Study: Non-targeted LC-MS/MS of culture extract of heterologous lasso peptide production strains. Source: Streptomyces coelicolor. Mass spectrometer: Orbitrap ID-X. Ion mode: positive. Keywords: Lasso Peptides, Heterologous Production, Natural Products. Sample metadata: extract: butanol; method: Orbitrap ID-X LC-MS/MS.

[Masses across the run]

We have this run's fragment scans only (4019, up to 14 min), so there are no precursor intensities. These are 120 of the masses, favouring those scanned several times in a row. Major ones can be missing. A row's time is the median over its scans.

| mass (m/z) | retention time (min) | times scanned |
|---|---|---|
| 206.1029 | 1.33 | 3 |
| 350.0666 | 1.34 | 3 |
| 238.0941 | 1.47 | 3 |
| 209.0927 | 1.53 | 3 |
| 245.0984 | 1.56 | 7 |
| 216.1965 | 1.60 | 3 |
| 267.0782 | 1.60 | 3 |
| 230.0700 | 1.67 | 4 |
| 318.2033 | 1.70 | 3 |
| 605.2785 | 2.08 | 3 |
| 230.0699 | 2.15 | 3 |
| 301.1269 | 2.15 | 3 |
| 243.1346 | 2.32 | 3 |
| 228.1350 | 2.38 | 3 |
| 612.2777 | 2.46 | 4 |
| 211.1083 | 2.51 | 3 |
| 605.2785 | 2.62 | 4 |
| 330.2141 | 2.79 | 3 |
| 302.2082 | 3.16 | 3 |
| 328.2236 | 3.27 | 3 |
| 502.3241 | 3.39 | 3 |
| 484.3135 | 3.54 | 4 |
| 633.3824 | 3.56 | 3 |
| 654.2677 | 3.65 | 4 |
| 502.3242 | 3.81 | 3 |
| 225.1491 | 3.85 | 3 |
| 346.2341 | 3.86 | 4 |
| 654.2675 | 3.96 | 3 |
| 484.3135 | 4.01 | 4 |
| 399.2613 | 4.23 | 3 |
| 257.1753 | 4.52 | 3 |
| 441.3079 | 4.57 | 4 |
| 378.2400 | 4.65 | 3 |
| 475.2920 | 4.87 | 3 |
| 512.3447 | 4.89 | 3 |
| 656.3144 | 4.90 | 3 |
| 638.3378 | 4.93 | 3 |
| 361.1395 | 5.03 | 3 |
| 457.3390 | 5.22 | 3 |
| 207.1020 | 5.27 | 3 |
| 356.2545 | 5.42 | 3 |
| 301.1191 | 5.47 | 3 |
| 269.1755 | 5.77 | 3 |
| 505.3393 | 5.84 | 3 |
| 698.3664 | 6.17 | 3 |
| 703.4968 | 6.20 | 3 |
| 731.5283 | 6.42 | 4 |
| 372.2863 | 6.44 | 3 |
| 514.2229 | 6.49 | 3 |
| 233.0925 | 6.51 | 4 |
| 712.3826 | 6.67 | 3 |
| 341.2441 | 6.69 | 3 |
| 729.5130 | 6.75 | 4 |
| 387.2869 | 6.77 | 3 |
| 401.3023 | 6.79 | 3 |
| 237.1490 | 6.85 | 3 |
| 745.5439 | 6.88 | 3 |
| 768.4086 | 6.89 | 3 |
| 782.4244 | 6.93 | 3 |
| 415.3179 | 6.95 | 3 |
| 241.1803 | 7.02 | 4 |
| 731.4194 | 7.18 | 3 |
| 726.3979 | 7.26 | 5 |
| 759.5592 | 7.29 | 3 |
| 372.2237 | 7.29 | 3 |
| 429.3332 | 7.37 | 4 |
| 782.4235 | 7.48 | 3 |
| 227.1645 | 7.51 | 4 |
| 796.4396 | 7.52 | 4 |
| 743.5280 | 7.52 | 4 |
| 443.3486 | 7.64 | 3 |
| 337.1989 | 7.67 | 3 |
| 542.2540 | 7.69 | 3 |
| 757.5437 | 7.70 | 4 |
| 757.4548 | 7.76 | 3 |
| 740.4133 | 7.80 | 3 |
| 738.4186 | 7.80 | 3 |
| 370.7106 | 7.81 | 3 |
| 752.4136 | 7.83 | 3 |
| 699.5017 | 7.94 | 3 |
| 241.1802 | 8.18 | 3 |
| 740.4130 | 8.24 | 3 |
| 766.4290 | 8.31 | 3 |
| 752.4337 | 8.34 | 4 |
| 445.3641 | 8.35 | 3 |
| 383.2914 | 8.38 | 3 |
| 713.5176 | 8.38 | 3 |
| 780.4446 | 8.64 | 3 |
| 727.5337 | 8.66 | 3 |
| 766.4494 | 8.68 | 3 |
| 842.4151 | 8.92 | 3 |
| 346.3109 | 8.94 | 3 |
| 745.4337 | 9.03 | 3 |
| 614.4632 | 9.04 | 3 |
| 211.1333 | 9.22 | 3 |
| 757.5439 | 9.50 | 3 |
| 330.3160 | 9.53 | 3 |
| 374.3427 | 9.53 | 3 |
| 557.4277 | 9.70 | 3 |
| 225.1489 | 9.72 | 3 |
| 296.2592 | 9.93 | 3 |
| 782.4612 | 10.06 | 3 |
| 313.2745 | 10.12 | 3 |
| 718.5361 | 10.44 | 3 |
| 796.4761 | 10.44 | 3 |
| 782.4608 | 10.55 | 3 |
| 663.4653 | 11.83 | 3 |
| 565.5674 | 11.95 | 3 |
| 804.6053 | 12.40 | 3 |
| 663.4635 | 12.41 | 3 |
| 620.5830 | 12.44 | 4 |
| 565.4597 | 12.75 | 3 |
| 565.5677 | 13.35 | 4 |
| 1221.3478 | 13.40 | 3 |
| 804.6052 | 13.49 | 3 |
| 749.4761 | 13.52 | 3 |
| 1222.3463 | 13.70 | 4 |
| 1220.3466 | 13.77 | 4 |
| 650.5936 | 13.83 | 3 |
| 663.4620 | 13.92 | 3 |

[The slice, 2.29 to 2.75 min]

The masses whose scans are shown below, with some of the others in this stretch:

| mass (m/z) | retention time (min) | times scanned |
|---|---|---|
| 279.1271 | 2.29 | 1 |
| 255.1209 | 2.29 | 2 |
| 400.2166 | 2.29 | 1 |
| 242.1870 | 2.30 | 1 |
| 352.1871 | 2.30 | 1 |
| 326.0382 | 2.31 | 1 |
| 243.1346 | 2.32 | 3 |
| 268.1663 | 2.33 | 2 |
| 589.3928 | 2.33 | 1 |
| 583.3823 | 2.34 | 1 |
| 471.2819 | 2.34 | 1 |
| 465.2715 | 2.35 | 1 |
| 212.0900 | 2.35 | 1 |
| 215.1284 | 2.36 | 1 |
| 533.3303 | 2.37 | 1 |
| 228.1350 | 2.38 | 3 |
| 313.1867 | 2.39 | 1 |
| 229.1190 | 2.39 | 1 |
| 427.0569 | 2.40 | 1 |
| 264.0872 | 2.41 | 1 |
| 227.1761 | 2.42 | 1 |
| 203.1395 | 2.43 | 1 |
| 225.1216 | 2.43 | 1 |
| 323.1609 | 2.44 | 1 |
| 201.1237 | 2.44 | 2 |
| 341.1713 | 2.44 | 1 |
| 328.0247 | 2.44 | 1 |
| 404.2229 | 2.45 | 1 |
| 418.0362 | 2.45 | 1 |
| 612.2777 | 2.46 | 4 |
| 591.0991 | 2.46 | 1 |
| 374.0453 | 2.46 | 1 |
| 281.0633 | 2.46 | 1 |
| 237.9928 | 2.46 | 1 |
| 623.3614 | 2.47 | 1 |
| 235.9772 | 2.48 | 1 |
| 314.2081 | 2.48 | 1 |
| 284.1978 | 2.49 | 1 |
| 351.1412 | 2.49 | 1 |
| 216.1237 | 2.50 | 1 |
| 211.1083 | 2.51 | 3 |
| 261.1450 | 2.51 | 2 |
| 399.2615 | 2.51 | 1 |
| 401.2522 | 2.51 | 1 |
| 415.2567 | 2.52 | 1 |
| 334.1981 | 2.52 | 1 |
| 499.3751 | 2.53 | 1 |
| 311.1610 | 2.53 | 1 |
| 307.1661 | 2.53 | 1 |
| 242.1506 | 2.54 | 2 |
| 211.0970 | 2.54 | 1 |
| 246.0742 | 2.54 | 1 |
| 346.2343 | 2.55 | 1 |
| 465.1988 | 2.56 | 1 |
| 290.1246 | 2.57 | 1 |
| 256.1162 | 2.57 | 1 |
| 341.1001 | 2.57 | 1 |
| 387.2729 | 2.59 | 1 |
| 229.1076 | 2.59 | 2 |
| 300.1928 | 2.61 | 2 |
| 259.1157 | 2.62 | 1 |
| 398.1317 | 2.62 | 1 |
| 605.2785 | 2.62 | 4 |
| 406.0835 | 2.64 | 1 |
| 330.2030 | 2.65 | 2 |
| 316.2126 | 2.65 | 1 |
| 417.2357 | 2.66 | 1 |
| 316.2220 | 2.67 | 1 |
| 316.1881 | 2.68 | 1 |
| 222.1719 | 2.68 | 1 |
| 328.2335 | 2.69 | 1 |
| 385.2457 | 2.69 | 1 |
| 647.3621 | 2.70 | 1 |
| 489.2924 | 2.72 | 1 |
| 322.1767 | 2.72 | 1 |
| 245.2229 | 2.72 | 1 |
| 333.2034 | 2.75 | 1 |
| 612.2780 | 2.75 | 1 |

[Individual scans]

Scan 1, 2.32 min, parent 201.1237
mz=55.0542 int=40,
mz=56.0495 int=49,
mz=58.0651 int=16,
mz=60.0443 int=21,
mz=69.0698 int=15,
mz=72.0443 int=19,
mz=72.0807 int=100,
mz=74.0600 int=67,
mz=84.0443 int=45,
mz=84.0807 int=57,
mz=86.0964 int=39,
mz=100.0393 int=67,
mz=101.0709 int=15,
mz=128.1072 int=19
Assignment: Ion C9H17N2O3+, likely [M+H]+ of C9H16N2O3; structure open. Confidence 0.76.
Assigned peaks:
55.0542 = C4H7+ (C5H10N2O3 lost)
56.0495 = C3H6N+ (C6H11NO3 lost)
58.0651 = C3H8N+ (C6H9NO3 lost)
60.0443 = C2H6NO+ (C7H11NO2 lost)
69.0698 = C5H9+ (C4H8N2O3 lost)
72.0443 = C3H6NO+ (C6H11NO2 lost)
72.0807 = C4H10N+ (C5H7NO3 lost)
74.0600 = C3H8NO+ (C6H9NO2 lost)
84.0443 = C4H6NO+ (C5H11NO2 lost)
84.0807 = C5H10N+ (C4H7NO3 lost)
86.0964 = C5H12N+ (C4H5NO3 lost)
100.0393 = C4H6NO2+ (C5H11NO lost)
101.0709 = C4H9N2O+ (C5H8O2 lost)
128.1072 = C7H14NO+ (C2H3NO2 lost)
Candidates for C9H16N2O3 [M+H]+, with the chance of each:
CC(C)CC1N=C(O)C(CO)N=C1O 0.10
3-[(1R)-1-hydroxyethyl]-6-propan-2-ylpiperazine-2,5-dione, CC(C)C1NC(=O)C(C(C)O)NC1=O 0.05
something else 0.85

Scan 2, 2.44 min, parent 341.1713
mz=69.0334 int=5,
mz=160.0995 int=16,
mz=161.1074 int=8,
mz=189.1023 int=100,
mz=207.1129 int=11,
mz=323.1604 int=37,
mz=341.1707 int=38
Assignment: Ion formula probably C16H25N2O6+. Confidence 0.69.
Assigned peaks:
69.0334 = C4H5O+
160.0995 = C10H12N2+•
161.1074 = C10H13N2+ (C6H12O6 lost)
189.1023 = C11H13N2O+ (C5H12O5 lost)
207.1129 = C11H15N2O2+ (C5H10O4 lost)
323.1604 = C16H23N2O5+ (H2O lost)
341.1707 = C16H25N2O6+ (precursor)

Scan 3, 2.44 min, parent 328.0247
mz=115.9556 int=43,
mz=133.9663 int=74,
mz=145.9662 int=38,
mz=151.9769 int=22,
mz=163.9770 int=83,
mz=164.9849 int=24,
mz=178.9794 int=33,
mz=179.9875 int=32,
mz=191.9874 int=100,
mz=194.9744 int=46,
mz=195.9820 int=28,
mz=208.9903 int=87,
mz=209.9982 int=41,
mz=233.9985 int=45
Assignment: Reads as inorganic or metal-containing ion. Confidence 0.65.

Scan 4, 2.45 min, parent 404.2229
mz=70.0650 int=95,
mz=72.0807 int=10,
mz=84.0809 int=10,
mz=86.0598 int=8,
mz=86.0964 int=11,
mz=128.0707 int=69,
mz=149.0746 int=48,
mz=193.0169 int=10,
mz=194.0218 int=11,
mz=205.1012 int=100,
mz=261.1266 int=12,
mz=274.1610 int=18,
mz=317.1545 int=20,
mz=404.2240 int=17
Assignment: Ranked ion formulas (unconfirmed): C18H34N3O5S+ 0.09. Small ions: 128.0707 C6H10NO2+, 86.0964 C5H12N+, 86.0598 C4H8NO+, 84.0809 C5H10N+, 72.0807 C4H10N+, 70.0650 C4H8N+. Commonly read as 70.0650 (proline immonium), though other structures fit.

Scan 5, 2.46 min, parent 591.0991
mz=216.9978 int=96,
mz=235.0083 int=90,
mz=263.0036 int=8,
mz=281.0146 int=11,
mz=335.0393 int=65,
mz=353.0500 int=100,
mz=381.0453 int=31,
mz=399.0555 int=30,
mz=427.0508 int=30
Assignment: The ion is best explained as C26H23O16+.
Assigned peaks:
216.9978 = C7H5O8+
235.0083 = C7H7O9+
263.0036 = C8H7O10+
281.0146 = C8H9O11+
335.0393 = C15H11O9+
353.0500 = C15H13O10+
381.0453 = C16H13O11+
399.0555 = C16H15O12+ (C10H8O4 lost)
427.0508 = C17H15O13+ (C9H8O3 lost)

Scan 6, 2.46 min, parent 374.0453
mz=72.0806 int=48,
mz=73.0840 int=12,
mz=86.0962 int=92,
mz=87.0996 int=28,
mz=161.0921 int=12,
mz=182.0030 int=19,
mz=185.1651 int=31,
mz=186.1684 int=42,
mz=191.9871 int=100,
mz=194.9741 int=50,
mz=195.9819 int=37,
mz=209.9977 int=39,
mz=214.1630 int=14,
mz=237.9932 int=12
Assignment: Ranked ion formulas (unconfirmed): C16H12N3O6S+ 0.17. Small ions: 161.0921 C6H13N2O3+, 86.0962 C5H12N+, 72.0806 C4H10N+. Commonly read as 86.0962 (leucine or isoleucine immonium), though other structures fit.

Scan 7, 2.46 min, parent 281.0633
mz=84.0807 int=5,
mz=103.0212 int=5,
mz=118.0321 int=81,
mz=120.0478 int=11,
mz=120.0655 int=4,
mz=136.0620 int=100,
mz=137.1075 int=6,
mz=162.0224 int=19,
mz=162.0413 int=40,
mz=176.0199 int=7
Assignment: Small ions: 162.0413 C6H4N5O+, 136.0620 C5H6N5+. Commonly read as 136.0620 (protonated adenine), though other structures fit.

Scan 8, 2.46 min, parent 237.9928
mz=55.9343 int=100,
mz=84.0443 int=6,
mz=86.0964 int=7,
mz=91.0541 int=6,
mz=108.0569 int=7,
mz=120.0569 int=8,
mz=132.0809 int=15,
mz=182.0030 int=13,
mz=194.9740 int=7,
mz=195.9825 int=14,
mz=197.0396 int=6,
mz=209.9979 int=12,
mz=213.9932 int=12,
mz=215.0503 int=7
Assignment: Neutral losses: CO to 209.9979, C2H2O to 195.9825.

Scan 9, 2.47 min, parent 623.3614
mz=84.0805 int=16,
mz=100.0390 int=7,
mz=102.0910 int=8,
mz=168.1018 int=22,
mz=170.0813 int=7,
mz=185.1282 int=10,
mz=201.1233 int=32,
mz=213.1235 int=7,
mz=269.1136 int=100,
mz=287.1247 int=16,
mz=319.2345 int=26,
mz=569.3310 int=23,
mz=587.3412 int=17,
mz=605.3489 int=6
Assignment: Neutral losses: 2 H2O to 587.3412. Small ions: 170.0813 C8H12NO3+, 100.0390 C4H6NO2+, 84.0805 C5H10N+. Commonly read as 84.0805 (lysine or pipecolate immonium), though other structures fit.

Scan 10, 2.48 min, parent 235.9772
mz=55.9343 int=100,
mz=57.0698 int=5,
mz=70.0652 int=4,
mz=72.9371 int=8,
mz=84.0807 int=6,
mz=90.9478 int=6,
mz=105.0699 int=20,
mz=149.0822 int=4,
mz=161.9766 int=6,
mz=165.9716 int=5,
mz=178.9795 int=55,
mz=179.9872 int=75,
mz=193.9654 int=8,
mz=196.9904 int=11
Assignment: Reads as inorganic or metal-containing ion. Confidence 0.65.

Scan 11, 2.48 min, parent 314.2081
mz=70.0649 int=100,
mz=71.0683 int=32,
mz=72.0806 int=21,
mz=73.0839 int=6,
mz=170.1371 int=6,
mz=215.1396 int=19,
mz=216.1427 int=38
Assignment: [M+H]+ of C15H27N3O4; a weak lead is Val-Pro-Val, CC(C)C(N)C(=O)N1CCCC1C(=O)NC(C(=O)O)C(C)C or something close to it. Confidence 0.52.
Assigned peaks:
70.0649 = C4H8N+
72.0806 = C4H10N+
215.1396 = C10H19N2O3+ (C5H9NO lost)

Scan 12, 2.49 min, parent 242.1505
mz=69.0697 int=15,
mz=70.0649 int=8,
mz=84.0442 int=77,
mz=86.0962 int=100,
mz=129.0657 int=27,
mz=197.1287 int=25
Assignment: [M+H]+ of C11H19N3O3; a weak lead is CC(C)CC1NC(=O)C(CCC(N)=O)NC1=O or something close to it. Confidence 0.63.
Assigned peaks:
69.0697 = C5H9+ (C6H11N3O3 lost)
70.0649 = C4H8N+ (C7H12N2O3 lost)
84.0442 = C4H6NO+ (C7H14N2O2 lost)
86.0962 = C5H12N+ (C6H8N2O3 lost)
129.0657 = C5H9N2O2+ (C6H11NO lost)
197.1287 = C10H17N2O2+ (CH3NO lost)

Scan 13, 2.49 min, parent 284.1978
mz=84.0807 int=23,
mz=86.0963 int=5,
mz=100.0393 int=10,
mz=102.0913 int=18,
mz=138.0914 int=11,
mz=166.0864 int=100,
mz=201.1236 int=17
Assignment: Ranked ion formulas (unconfirmed): C14H26N3O3+ 0.41. Small ions: 138.0914 C8H12NO+, 102.0913 C5H12NO+, 100.0393 C4H6NO2+, 84.0807 C5H10N+. Commonly read as 84.0807 (lysine or pipecolate immonium), though other structures fit.

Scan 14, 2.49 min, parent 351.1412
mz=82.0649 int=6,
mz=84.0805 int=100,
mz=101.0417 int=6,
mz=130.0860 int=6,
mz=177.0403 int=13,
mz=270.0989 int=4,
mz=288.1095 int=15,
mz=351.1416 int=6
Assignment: Ion C14H27N2O4S2+, likely [M+H]+ of C14H26N2O4S2; structure open. Confidence 0.93.
Assigned peaks:
82.0649 = C5H8N+
84.0805 = C5H10N+
101.0417 = C5H9S+
130.0860 = C6H12NO2+
177.0403 = C7H13OS2+ (C7H14N2O3 lost)
270.0989 = C13H20NOS2+
288.1095 = C13H22NO2S2+ (CH5NO2 lost)
351.1416 = C14H27N2O4S2+ (precursor)

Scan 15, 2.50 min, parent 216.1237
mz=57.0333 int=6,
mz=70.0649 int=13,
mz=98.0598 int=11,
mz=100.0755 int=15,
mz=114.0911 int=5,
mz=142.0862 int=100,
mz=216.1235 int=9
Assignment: Composition C10H18NO4+; not identified further. Confidence 0.99.
Assigned peaks:
57.0333 = C3H5O+ (C7H13NO3 lost)
70.0649 = C4H8N+ (C6H10O4 lost)
98.0598 = C5H8NO+ (C5H10O3 lost)
100.0755 = C5H10NO+ (C5H8O3 lost)
114.0911 = C6H12NO+ (C4H6O3 lost)
142.0862 = C7H12NO2+ (C3H6O2 lost)
216.1235 = C10H18NO4+ (precursor)

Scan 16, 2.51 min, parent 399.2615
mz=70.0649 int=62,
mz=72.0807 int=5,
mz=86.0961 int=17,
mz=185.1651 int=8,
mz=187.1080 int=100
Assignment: Ion C19H35N4O5+, likely [M+H]+ of C19H34N4O5; structure open. Confidence 0.99.
Assigned peaks:
70.0649 = C4H8N+
72.0807 = C4H10N+
86.0961 = C5H12N+
185.1651 = C10H21N2O+
187.1080 = C8H15N2O3+
Candidates for C19H34N4O5 [M+H]+, with the chance of each:
CC(C)CC(N)C(=O)NC(C(=O)N1CCCC1C(=O)NC(C)C(=O)O)C(C)C (in silico) 0.06
CCC(C)C(N)C(=O)NC(C(=O)N1CCCC1C(=O)NC(C)C(=O)O)C(C)C (in silico) 0.04
CCC(C)C(NC(=O)C(N)C(C)C)C(=O)N1CCCC1C(=O)NC(C)C(=O)O (in silico) 0.04
something else 0.86

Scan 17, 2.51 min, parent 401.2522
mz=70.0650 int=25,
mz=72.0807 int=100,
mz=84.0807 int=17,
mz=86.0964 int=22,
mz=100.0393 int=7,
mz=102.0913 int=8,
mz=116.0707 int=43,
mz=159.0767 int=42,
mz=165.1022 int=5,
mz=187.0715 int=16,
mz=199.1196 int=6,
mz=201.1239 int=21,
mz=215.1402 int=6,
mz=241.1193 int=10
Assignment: Ranked ion formulas (unconfirmed): C17H33N6O5+ 0.08. Small ions: 165.1022 C9H13N2O+, 159.0767 C6H11N2O3+, 116.0707 C5H10NO2+, 102.0913 C5H12NO+, 100.0393 C4H6NO2+, 86.0964 C5H12N+, 84.0807 C5H10N+, 72.0807 C4H10N+, 70.0650 C4H8N+. Commonly read as 86.0964 (leucine or isoleucine immonium), 84.0807 (lysine or pipecolate immonium), 70.0650 (proline immonium), though other structures fit.

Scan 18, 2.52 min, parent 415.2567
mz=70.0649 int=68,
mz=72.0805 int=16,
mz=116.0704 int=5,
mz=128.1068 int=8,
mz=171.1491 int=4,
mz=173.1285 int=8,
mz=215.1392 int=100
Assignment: Ion C19H35N4O6+, likely [M+H]+ of C19H34N4O6; structure open. Confidence 0.98.
Assigned peaks:
70.0649 = C4H8N+
72.0805 = C4H10N+
116.0704 = C5H10NO2+
128.1068 = C7H14NO+
171.1491 = C9H19N2O+
173.1285 = C8H17N2O2+
215.1392 = C10H19N2O3+
Candidates for C19H34N4O6 [M+H]+, with the chance of each:
CCC(C)C(NC(=O)C(N)CO)C(=O)N1CCCC1C(=O)NC(C(=O)O)C(C)C (in silico) 0.08
CC(C)CC(NC(=O)C(N)CO)C(=O)N1CCCC1C(=O)NC(C(=O)O)C(C)C (in silico) 0.04
something else 0.88

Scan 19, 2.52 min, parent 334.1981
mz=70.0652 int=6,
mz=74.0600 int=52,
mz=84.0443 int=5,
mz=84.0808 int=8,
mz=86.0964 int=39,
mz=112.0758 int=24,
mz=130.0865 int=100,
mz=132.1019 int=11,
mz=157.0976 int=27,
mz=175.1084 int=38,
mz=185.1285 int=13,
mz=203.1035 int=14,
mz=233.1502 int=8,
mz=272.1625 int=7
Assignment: [M+H]+ of C14H27N3O6; a weak lead is Thr-Thr-Leu, CC(C)CC(NC(=O)C(NC(=O)C(N)C(C)O)C(C)O)C(=O)O or something close to it. Confidence 0.51.
Assigned peaks:
70.0652 = C4H8N+
74.0600 = C3H8NO+
84.0443 = C4H6NO+
84.0808 = C5H10N+
86.0964 = C5H12N+
112.0758 = C6H10NO+
130.0865 = C6H12NO2+
132.1019 = C6H14NO2+
157.0976 = C7H13N2O2+ (C7H15NO4 lost)
175.1084 = C7H15N2O3+ (C7H13NO3 lost)
185.1285 = C9H17N2O2+ (C5H11NO4 lost)
203.1035 = C8H15N2O4+ (C6H13NO2 lost)
233.1502 = C10H21N2O4+ (C4H7NO2 lost)
Candidates for C14H27N3O6 [M+H]+, with the chance of each:
Thr-Thr-Leu, CC(C)CC(NC(=O)C(NC(=O)C(N)C(C)O)C(C)O)C(=O)O 0.15
Thr-Thr-Ile, CCC(C)C(NC(=O)C(NC(=O)C(N)C(C)O)C(C)O)C(=O)O 0.11
something else 0.74

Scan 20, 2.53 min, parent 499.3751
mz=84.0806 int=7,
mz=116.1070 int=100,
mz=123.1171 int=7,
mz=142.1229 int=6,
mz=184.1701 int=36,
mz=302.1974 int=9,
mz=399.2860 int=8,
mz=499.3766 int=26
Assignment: Ion C27H51N2O6+, likely [M+H]+ of C27H50N2O6; structure open. Confidence 0.94.
Assigned peaks:
84.0806 = C5H10N+
116.1070 = C6H14NO+
123.1171 = C9H15+
142.1229 = C8H16NO+
184.1701 = C11H22NO+
302.1974 = C15H28NO5+ (C12H23NO lost)
399.2860 = C21H39N2O5+ (C6H12O lost)
499.3766 = C27H51N2O6+ (precursor)

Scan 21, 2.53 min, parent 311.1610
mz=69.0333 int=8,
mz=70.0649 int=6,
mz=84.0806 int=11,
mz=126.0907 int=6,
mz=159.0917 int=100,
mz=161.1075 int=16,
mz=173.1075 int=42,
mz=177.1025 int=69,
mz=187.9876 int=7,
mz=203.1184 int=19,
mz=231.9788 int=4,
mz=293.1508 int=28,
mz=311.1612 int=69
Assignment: Formula only (level 4): C15H22N2O5, [M+H]+.
Assigned peaks:
69.0333 = C4H5O+
70.0649 = C4H8N+
84.0806 = C5H10N+
126.0907 = C7H12NO+ (C8H11NO4 lost)
159.0917 = C10H11N2+ (C5H12O5 lost)
161.1075 = C10H13N2+ (C5H10O5 lost)
173.1075 = C11H13N2+ (C4H10O5 lost)
177.1025 = C10H13N2O+ (C5H10O4 lost)
203.1184 = C12H15N2O+ (C3H8O4 lost)
293.1508 = C15H21N2O4+ (H2O lost)
311.1612 = C15H23N2O5+ (precursor)

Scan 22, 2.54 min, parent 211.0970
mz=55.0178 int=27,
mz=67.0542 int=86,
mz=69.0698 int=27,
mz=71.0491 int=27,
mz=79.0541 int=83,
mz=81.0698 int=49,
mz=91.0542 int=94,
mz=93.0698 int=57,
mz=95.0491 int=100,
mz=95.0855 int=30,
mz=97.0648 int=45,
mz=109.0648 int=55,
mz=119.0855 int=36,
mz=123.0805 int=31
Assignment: Composition C11H15O4+; not identified further. Confidence 1.00.
Assigned peaks:
55.0178 = C3H3O+ (C8H12O3 lost)
67.0542 = C5H7+ (C6H8O4 lost)
69.0698 = C5H9+ (C6H6O4 lost)
71.0491 = C4H7O+ (C7H8O3 lost)
79.0541 = C6H7+ (C5H8O4 lost)
81.0698 = C6H9+ (C5H6O4 lost)
91.0542 = C7H7+ (C4H8O4 lost)
93.0698 = C7H9+ (C4H6O4 lost)
95.0491 = C6H7O+ (C5H8O3 lost)
95.0855 = C7H11+ (C4H4O4 lost)
97.0648 = C6H9O+ (C5H6O3 lost)
109.0648 = C7H9O+ (C4H6O3 lost)
119.0855 = C9H11+ (C2H4O4 lost)
123.0805 = C8H11O+ (C3H4O3 lost)

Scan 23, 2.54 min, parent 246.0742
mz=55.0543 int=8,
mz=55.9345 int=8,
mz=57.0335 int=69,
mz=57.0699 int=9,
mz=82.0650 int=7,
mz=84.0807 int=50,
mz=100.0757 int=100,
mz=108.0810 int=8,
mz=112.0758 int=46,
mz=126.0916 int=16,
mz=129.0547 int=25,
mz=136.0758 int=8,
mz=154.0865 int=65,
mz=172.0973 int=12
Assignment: Ranked ion formulas (unconfirmed): C8H17KNO5+ 0.15. Small ions: 154.0865 C8H12NO2+, 136.0758 C8H10NO+, 129.0547 C6H9O3+, 126.0916 C7H12NO+, 112.0758 C6H10NO+, 108.0810 C7H10N+, 100.0757 C5H10NO+, 84.0807 C5H10N+, 82.0650 C5H8N+, 57.0699 C4H9+, 57.0335 C3H5O+, 55.0543 C4H7+. Commonly read as 84.0807 (lysine or pipecolate immonium), though other structures fit.

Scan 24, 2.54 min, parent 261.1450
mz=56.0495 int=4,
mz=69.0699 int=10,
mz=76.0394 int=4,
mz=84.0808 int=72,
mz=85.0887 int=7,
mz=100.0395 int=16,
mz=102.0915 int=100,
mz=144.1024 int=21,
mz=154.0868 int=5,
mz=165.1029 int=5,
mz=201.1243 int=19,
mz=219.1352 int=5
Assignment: Ion C11H21N2O5+, likely [M+H]+ of C11H20N2O5; structure open. Confidence 1.00.
Assigned peaks:
56.0495 = C3H6N+
69.0699 = C5H9+ (C6H12N2O5 lost)
76.0394 = C2H6NO2+ (C9H15NO3 lost)
84.0808 = C5H10N+ (C6H11NO5 lost)
100.0395 = C4H6NO2+ (C7H15NO3 lost)
102.0915 = C5H12NO+ (C6H9NO4 lost)
144.1024 = C7H14NO2+ (C4H7NO3 lost)
154.0868 = C8H12NO2+ (C3H9NO3 lost)
165.1029 = C9H13N2O+
201.1243 = C9H17N2O3+ (C2H4O2 lost)
Candidates for C11H20N2O5 [M+H]+, with the chance of each:
CC(=O)N(O)CCCCCNC(=O)CCC(=O)O (in silico) 0.23
something else 0.77

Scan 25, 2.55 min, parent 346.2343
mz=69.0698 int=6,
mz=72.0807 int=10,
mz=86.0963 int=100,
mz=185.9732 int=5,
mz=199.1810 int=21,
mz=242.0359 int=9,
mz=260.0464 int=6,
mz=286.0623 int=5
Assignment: Ion C16H32N3O5+, likely [M+H]+ of C16H31N3O5; structure open. Confidence 0.94. Class: Polypeptides.
Assigned peaks:
69.0698 = C5H9+
72.0807 = C4H10N+
86.0963 = C5H12N+
199.1810 = C11H23N2O+ (C5H9NO4 lost)

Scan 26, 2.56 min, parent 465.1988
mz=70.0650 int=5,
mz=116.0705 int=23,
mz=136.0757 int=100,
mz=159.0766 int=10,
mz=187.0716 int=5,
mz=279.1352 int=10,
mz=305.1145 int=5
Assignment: Ion C21H29N4O8+, likely [M+H]+ of C21H28N4O8; structure open. Confidence 0.98.
Assigned peaks:
70.0650 = C4H8N+
116.0705 = C5H10NO2+
136.0757 = C8H10NO+
159.0766 = C6H11N2O3+
187.0716 = C7H11N2O4+
279.1352 = C14H19N2O4+ (C7H10N2O4 lost)
305.1145 = C15H17N2O5+ (C6H12N2O3 lost)

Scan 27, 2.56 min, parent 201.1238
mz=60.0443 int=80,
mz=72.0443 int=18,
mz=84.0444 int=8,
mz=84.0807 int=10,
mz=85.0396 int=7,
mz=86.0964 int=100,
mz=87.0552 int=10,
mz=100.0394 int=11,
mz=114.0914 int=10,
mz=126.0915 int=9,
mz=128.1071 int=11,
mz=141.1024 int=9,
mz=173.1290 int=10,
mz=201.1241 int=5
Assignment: Composition C9H17N2O3+; not identified further. May be an in-source fragment. Confidence 1.00.
Assigned peaks:
60.0443 = C2H6NO+ (C7H11NO2 lost)
72.0443 = C3H6NO+ (C6H11NO2 lost)
84.0444 = C4H6NO+ (C5H11NO2 lost)
84.0807 = C5H10N+ (C4H7NO3 lost)
85.0396 = C3H5N2O+ (C6H12O2 lost)
86.0964 = C5H12N+ (C4H5NO3 lost)
87.0552 = C3H7N2O+ (C6H10O2 lost)
100.0394 = C4H6NO2+ (C5H11NO lost)
114.0914 = C6H12NO+ (C3H5NO2 lost)
126.0915 = C7H12NO+ (C2H5NO2 lost)
128.1071 = C7H14NO+ (C2H3NO2 lost)
141.1024 = C7H13N2O+ (C2H4O2 lost)
173.1290 = C8H17N2O2+ (CO lost)
201.1241 = C9H17N2O3+ (precursor)

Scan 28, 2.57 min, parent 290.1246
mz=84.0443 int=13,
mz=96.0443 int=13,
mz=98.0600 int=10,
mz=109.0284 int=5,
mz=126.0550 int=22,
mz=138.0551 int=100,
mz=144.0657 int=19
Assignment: Composition C12H20NO7+; not identified further. Confidence 1.00. Class: Organooxygen compounds.
Assigned peaks:
84.0443 = C4H6NO+
96.0443 = C5H6NO+ (C7H14O6 lost)
98.0600 = C5H8NO+ (C7H12O6 lost)
109.0284 = C6H5O2+ (C6H15NO5 lost)
126.0550 = C6H8NO2+ (C6H12O5 lost)
138.0551 = C7H8NO2+ (C5H12O5 lost)
144.0657 = C6H10NO3+ (C6H10O4 lost)
Candidates for C12H19NO7 [M+H]+, with the chance of each:
C=C(C)C(=O)OC1OC(CO)C(O)C(O)C1NC(C)=O 0.09
CC(=O)N(C(=O)C1CC1)C1C(O)OC(CO)C(O)C1O (in silico) 0.04
C=C(C)C(=O)OCC1OC(O)C(NC(C)=O)C(O)C1O 0.03
something else 0.84

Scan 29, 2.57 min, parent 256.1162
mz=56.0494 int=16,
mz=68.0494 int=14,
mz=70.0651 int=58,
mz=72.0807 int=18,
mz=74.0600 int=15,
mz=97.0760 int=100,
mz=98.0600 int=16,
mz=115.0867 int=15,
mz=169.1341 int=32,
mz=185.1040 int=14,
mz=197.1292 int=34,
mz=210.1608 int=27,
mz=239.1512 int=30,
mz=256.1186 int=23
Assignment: Ion formula probably C10H19NNaO5+. This ion alone may not settle the call.

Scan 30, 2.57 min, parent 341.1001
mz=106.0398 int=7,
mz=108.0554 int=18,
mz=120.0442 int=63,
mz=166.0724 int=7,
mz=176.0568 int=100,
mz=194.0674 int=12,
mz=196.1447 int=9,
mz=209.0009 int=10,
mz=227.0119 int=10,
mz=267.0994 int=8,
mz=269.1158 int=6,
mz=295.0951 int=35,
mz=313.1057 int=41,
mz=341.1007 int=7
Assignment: Ion C15H13N6O4+, likely [M+H]+ of C15H12N6O4; structure open. Confidence 0.99.
Assigned peaks:
106.0398 = C5H4N3+
108.0554 = C5H6N3+
120.0442 = C7H6NO+
166.0724 = C6H8N5O+ (C9H5NO3 lost)
176.0568 = C7H6N5O+ (C8H7NO3 lost)
194.0674 = C7H8N5O2+ (C8H5NO2 lost)
267.0994 = C13H11N6O+ (C2H2O3 lost)
269.1158 = C13H13N6O+ (C2O3 lost)
295.0951 = C14H11N6O2+ (CH2O2 lost)
313.1057 = C14H13N6O3+ (CO lost)
341.1007 = C15H13N6O4+ (precursor)
Candidates for C15H12N6O4 [M+H]+, with the chance of each:
Nc1nc2ncc(CNc3ccc(C(=O)C(=O)O)cc3)nc2c(=O)[nH]1 0.15
Nc1nc2ncc(CN(C=O)c3ccc(C(=O)O)cc3)nc2c(=O)[nH]1 0.15
something else 0.70

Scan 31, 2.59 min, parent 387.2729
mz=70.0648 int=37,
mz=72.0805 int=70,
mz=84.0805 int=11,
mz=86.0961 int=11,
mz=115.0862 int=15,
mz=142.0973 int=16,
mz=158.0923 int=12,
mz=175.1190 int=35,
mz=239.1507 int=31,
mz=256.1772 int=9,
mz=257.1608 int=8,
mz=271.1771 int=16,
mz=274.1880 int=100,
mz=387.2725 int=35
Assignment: Ion C17H35N6O4+, likely [M+H]+ of C17H34N6O4; structure open. Confidence 0.96.
Assigned peaks:
70.0648 = C4H8N+
72.0805 = C4H10N+
84.0805 = C5H10N+
86.0961 = C5H12N+
115.0862 = C5H11N2O+
142.0973 = C6H12N3O+
158.0923 = C6H12N3O2+
175.1190 = C6H15N4O2+
239.1507 = C11H19N4O2+ (C6H16N2O2 lost)
256.1772 = C11H22N5O2+ (C6H13NO2 lost)
257.1608 = C11H21N4O3+ (C6H14N2O lost)
271.1771 = C12H23N4O3+ (C5H12N2O lost)
274.1880 = C11H24N5O3+ (C6H11NO lost)
387.2725 = C17H35N6O4+ (precursor)
Candidates for C17H34N6O4 [M+H]+, with the chance of each:
Val-Arg-Ile, CCC(C)C(NC(=O)C(CCCN=C(N)N)NC(=O)C(N)C(C)C)C(=O)O 0.10
Val-Arg-Leu, CC(C)CC(NC(=O)C(CCCN=C(N)N)NC(=O)C(N)C(C)C)C(=O)O 0.09
something else 0.81

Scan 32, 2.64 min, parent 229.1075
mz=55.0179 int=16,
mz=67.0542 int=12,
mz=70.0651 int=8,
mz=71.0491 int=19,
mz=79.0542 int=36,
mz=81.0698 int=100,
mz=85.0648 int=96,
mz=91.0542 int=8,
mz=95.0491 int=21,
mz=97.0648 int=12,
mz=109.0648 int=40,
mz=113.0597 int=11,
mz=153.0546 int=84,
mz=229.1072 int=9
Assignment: Ion C11H17O5+, likely [M+H]+ of C11H16O5; structure open. Confidence 0.97.
Assigned peaks:
55.0179 = C3H3O+ (C8H14O4 lost)
67.0542 = C5H7+ (C6H10O5 lost)
71.0491 = C4H7O+ (C7H10O4 lost)
79.0542 = C6H7+ (C5H10O5 lost)
81.0698 = C6H9+ (C5H8O5 lost)
85.0648 = C5H9O+ (C6H8O4 lost)
91.0542 = C7H7+ (C4H10O5 lost)
95.0491 = C6H7O+ (C5H10O4 lost)
97.0648 = C6H9O+ (C5H8O4 lost)
109.0648 = C7H9O+ (C4H8O4 lost)
113.0597 = C6H9O2+ (C5H8O3 lost)
153.0546 = C8H9O3+ (C3H8O2 lost)
229.1072 = C11H17O5+ (precursor)

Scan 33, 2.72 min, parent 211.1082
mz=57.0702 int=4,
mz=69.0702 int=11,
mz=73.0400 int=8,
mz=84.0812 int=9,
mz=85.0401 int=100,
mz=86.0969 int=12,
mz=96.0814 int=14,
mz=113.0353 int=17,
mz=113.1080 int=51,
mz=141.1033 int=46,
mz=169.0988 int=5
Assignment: Composition C10H15N2O3+; not identified further. Confidence 0.94.
Assigned peaks:
57.0702 = C4H9+ (C6H6N2O3 lost)
69.0702 = C5H9+ (C5H6N2O3 lost)
73.0400 = C2H5N2O+ (C8H10O2 lost)
84.0812 = C5H10N+ (C5H5NO3 lost)
85.0401 = C3H5N2O+ (C7H10O2 lost)
86.0969 = C5H12N+ (C5H3NO3 lost)
96.0814 = C6H10N+ (C4H5NO3 lost)
113.0353 = C4H5N2O2+ (C6H10O lost)
113.1080 = C6H13N2+ (C4H2O3 lost)
141.1033 = C7H13N2O+ (C3H2O2 lost)
Candidates for C10H14N2O3 [M+H]+, with the chance of each:
1-acetyl-3-(2-methylpropylidene)piperazine-2,5-dione, CC(=O)N1CC(=O)NC(=CC(C)C)C1=O 0.16
something else 0.84

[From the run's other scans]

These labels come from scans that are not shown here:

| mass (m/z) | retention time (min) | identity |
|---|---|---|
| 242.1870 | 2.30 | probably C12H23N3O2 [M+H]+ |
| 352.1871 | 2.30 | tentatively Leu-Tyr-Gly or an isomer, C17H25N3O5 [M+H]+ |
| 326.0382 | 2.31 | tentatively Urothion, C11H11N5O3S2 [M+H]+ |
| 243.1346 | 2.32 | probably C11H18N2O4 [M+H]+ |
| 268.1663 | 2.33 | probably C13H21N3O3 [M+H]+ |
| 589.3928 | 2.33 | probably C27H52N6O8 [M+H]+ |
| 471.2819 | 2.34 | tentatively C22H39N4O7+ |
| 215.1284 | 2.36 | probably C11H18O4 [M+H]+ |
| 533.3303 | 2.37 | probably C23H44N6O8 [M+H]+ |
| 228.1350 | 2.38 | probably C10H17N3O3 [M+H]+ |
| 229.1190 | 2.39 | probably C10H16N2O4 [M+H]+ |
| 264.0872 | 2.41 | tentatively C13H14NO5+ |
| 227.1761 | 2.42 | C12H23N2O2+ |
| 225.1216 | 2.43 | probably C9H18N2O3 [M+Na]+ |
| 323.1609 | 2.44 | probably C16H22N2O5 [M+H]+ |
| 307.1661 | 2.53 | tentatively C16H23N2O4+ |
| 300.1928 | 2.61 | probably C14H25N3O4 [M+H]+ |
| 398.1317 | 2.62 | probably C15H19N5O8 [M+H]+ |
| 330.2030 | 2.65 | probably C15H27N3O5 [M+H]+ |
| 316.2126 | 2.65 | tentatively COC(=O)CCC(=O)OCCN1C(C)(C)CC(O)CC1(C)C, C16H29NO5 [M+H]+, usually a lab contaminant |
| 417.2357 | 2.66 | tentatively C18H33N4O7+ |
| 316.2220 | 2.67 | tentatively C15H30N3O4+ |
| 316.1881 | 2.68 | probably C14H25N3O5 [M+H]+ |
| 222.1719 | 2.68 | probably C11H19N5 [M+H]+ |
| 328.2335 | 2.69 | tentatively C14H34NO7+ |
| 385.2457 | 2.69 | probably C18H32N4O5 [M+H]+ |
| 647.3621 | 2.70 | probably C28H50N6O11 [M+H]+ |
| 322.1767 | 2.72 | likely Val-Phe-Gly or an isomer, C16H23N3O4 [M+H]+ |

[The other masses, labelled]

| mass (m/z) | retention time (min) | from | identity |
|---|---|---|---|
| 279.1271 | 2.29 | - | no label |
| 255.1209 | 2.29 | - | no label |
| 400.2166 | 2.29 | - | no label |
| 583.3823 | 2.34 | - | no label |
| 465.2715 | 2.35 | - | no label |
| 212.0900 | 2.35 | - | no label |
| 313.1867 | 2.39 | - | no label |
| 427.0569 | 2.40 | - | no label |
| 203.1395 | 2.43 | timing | probably [M+H]+ of the molecule that gives 225.1216 (C9H18N2O3) |
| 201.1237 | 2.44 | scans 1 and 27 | probably C9H16N2O3 [M+H]+ |
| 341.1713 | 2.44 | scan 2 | tentatively C16H25N2O6+ |
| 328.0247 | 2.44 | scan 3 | probably an inorganic or metal-containing ion |
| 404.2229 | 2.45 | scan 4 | no label |
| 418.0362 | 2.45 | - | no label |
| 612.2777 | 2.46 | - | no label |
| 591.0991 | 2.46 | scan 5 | C26H23O16+ |
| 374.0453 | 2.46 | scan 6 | no label |
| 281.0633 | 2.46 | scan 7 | no label |
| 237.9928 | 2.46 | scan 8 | no label |
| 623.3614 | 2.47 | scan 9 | no label |
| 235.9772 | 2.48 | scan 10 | probably an inorganic or metal-containing ion |
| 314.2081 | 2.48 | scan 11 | tentatively Val-Pro-Val or an isomer, C15H27N3O4 [M+H]+ |
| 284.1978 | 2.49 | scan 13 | no label |
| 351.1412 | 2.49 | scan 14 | probably C14H26N2O4S2 [M+H]+ |
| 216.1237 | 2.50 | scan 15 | C10H18NO4+ |
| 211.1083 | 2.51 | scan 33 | C10H15N2O3+ |
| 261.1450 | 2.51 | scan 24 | probably C11H20N2O5 [M+H]+ |
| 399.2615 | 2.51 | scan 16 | probably C19H34N4O5 [M+H]+ |
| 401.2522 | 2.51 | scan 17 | no label |
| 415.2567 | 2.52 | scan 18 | probably C19H34N4O6 [M+H]+ |
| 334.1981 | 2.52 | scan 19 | tentatively Thr-Thr-Leu or an isomer, C14H27N3O6 [M+H]+ |
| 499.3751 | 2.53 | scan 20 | probably C27H50N2O6 [M+H]+ |
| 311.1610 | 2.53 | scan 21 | probably C15H22N2O5 [M+H]+ |
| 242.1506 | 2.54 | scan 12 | tentatively CC(C)CC1NC(=O)C(CCC(N)=O)NC1=O or an isomer, C11H19N3O3 [M+H]+ |
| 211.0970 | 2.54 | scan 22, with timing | probably [M+H-H2O]+ of the molecule that gives 229.1076 (C11H16O5) |
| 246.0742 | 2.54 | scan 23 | no label |
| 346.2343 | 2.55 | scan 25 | probably C16H31N3O5 [M+H]+ |
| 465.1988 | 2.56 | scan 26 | probably C21H28N4O8 [M+H]+ |
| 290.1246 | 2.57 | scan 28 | C12H20NO7+ |
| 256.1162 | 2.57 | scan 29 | tentatively C10H19NNaO5+ |
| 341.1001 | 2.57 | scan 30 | probably C15H12N6O4 [M+H]+ |
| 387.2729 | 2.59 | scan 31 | probably C17H34N6O4 [M+H]+ |
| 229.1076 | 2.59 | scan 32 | probably C11H16O5 [M+H]+ |
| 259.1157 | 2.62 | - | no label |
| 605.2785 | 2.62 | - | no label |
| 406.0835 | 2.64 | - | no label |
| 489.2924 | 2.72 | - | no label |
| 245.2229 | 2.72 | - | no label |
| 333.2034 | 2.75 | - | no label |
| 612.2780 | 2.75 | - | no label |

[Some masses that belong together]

- At 2.43 min, 2 masses probably come from one molecule, C9H18N2O3: 225.1216 [M+Na]+ and 203.1395 [M+H]+.
- At 2.59 min, 2 masses probably come from one molecule, C11H16O5: 229.1076 [M+H]+ and 211.0970 [M+H-H2O]+.